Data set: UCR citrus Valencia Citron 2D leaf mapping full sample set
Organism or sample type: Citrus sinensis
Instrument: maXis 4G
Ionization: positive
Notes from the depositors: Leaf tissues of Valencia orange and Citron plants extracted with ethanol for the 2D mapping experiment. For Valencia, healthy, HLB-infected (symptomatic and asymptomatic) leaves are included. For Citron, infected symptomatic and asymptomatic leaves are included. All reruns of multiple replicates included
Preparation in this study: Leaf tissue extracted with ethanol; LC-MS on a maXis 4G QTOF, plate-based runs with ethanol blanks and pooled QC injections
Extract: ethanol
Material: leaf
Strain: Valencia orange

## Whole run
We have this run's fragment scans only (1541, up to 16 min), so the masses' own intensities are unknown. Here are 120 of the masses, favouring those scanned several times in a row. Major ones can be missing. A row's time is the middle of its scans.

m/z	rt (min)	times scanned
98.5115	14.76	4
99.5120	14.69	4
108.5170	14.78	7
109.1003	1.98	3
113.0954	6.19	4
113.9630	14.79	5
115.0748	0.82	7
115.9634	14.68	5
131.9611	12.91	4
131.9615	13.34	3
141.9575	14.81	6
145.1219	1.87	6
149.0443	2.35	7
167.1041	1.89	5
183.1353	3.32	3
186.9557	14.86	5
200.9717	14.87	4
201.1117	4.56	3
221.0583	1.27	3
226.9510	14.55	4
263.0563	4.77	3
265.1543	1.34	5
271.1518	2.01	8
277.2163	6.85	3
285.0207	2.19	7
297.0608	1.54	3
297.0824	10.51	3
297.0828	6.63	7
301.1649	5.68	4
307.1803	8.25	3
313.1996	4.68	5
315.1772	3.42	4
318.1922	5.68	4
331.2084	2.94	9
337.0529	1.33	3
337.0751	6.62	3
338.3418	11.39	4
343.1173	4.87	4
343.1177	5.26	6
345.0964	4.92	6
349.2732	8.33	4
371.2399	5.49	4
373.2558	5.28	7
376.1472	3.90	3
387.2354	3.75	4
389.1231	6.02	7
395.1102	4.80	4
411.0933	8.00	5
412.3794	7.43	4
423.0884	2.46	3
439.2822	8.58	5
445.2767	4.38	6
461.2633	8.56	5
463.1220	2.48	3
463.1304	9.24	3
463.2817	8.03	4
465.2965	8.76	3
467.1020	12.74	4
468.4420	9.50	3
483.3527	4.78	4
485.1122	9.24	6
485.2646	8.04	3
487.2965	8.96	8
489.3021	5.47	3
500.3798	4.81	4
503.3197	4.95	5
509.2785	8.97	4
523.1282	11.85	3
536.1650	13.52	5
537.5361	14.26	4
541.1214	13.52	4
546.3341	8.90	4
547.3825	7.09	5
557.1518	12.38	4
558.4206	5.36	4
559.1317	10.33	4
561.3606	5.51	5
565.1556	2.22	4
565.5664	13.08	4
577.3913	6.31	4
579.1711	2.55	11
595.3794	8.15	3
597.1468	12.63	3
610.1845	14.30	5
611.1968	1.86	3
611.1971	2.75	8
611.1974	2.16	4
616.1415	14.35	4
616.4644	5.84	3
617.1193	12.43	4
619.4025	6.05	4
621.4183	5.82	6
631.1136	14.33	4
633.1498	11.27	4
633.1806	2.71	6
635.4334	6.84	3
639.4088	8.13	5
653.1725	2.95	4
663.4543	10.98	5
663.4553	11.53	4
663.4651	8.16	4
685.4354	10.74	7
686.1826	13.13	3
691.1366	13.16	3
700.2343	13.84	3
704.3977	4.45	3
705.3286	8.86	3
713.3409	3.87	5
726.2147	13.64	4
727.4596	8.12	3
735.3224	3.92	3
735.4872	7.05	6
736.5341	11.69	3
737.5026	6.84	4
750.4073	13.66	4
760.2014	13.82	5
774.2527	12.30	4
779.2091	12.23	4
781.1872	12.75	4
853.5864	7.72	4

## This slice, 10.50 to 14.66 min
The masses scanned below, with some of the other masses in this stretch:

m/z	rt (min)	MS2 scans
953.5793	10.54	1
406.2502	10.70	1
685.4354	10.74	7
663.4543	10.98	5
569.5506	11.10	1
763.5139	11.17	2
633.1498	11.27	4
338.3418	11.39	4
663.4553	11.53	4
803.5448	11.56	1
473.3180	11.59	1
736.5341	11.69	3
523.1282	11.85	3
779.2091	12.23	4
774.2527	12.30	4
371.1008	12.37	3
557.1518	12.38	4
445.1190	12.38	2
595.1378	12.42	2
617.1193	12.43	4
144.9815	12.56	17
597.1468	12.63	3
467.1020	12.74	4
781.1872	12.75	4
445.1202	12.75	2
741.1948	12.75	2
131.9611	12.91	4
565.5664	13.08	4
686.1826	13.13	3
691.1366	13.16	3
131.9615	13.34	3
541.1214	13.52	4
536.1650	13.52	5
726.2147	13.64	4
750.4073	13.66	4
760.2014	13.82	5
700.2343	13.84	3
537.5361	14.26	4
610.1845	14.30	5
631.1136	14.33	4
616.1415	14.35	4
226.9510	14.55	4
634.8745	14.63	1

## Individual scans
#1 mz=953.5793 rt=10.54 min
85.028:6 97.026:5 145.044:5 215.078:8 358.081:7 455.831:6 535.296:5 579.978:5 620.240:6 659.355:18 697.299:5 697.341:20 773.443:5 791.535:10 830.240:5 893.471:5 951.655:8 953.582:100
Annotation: Unassigned.

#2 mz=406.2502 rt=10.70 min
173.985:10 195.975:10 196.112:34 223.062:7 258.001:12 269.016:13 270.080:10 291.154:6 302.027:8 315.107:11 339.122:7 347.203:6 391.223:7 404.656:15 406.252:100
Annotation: The ion is C30H32N+. This scan alone may not settle the call.

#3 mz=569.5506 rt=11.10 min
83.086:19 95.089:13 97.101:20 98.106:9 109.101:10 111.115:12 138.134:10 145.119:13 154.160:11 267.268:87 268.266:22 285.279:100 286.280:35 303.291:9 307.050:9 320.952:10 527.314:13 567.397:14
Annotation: The ion is C36H73O4+.
Assigned peaks: 83.086: C6H11+; 97.101: C7H13+; 109.101: C8H13+; 111.115: C8H15+; 267.268: C18H35O+; 285.279: C18H37O2+; 303.291: C18H39O3+

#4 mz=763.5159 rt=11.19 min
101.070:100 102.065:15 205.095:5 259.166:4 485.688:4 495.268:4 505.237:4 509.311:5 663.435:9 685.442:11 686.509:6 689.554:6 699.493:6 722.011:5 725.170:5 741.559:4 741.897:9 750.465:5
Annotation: Unknown.

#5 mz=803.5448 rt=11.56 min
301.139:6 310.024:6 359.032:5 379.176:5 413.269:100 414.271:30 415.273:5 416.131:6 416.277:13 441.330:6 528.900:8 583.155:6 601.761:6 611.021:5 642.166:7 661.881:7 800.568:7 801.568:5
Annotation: The ion is C48H76NaO8+.
Assigned peaks: 301.139: C16H22NaO4+; 379.176: C20H27O7+; 413.269: C26H37O4+; 441.330: C27H46NaO3+

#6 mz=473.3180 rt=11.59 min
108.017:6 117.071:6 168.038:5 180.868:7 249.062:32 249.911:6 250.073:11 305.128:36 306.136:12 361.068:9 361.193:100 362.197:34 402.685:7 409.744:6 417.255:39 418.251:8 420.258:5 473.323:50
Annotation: Ion C29H46O3P+, likely [M+H]+ of C29H45O3P; structure open.
Candidates for C29H45O3P [M+H]+, with the chance of each: CC(C)(C)c1ccc(OP(C)(=O)Oc2ccc(C(C)(C)C)cc2C(C)(C)C)c(C(C)(C)C)c1 0.25; bis(2,4-ditert-butylphenyl) methyl phosphite, COP(Oc1ccc(C(C)(C)C)cc1C(C)(C)C)Oc1ccc(C(C)(C)C)cc1C(C)(C)C 0.14; Cc1cc(C(C)(C)C)c(OP(O)Oc2ccc(C(C)(C)C)cc2C(C)(C)C)c(C(C)(C)C)c1 0.11; other 0.50
Assigned peaks: 117.071: C9H9+; 305.128: C17H22O3P+; 361.193: C21H30O3P+; 417.255: C25H38O3P+ (C4H8 lost)

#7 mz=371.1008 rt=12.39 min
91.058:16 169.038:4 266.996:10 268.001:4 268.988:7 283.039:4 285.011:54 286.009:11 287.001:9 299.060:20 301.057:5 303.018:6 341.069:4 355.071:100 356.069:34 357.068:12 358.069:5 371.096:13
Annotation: Likely siloxane background ion.

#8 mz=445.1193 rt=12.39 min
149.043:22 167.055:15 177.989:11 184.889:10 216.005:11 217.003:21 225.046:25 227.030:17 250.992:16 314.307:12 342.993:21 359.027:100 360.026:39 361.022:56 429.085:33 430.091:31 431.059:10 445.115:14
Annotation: Likely siloxane background ion. This scan alone may not settle the call.

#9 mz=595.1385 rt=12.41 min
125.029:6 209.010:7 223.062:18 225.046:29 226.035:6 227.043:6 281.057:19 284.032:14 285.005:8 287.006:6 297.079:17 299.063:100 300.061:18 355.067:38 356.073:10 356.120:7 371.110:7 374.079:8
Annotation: Likely siloxane background ion. This scan alone may not settle the call.

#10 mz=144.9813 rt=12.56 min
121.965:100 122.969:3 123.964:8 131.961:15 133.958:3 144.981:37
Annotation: Likely inorganic or metal-containing ion.

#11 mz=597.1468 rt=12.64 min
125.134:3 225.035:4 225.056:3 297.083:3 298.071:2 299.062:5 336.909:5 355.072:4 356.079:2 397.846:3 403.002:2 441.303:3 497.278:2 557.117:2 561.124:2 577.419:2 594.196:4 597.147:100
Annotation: Likely siloxane background ion. This scan alone may not settle the call.

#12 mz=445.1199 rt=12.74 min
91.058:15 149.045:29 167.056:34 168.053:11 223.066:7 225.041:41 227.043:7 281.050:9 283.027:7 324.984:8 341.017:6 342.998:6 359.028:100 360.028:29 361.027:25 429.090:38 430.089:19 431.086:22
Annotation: Likely siloxane background ion.

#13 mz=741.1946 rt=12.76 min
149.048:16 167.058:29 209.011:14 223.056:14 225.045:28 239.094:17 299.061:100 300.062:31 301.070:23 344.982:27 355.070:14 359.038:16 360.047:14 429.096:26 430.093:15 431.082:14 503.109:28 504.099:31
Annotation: Likely siloxane background ion. This scan alone may not settle the call.

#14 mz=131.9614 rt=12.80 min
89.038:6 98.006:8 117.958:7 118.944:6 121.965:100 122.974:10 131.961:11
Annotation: Likely inorganic or metal-containing ion. This scan alone may not settle the call.

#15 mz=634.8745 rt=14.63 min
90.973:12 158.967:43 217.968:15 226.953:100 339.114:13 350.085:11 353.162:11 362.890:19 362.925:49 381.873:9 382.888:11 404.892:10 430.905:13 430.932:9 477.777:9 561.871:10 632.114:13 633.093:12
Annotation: Likely salt cluster ion. This scan alone may not settle the call.

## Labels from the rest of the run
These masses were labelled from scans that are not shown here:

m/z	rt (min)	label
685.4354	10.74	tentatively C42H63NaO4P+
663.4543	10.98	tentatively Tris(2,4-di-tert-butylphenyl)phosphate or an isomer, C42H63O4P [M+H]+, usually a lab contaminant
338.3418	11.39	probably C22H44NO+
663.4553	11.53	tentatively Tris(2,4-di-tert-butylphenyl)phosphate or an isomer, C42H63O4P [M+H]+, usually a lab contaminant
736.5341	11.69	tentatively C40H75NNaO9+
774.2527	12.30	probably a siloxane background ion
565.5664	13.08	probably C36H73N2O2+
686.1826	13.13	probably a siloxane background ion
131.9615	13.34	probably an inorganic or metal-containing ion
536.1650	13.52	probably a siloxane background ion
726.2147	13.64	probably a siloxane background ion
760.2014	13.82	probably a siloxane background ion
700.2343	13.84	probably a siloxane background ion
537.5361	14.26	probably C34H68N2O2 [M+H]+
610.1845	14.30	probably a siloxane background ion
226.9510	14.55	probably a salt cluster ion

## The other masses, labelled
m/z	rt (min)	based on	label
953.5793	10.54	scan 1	not assigned
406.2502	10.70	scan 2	probably C30H32N+
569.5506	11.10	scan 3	C36H73O4+
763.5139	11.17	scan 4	not assigned
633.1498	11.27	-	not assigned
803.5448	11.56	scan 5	C48H76NaO8+
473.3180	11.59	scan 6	probably C29H45O3P [M+H]+
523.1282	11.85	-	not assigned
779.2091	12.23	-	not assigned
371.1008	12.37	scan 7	probably a siloxane background ion
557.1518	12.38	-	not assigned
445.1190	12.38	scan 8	probably a siloxane background ion
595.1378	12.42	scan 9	probably a siloxane background ion
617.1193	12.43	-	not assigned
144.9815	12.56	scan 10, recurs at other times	probably an inorganic or metal-containing ion (perhaps background, or a peak's tail)
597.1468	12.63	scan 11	probably a siloxane background ion
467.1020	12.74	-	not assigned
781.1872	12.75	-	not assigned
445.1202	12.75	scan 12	probably a siloxane background ion
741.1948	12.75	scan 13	probably a siloxane background ion
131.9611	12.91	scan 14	probably an inorganic or metal-containing ion
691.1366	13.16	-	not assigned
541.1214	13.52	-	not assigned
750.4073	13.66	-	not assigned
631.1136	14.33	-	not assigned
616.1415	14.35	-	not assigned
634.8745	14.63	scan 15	probably a salt cluster ion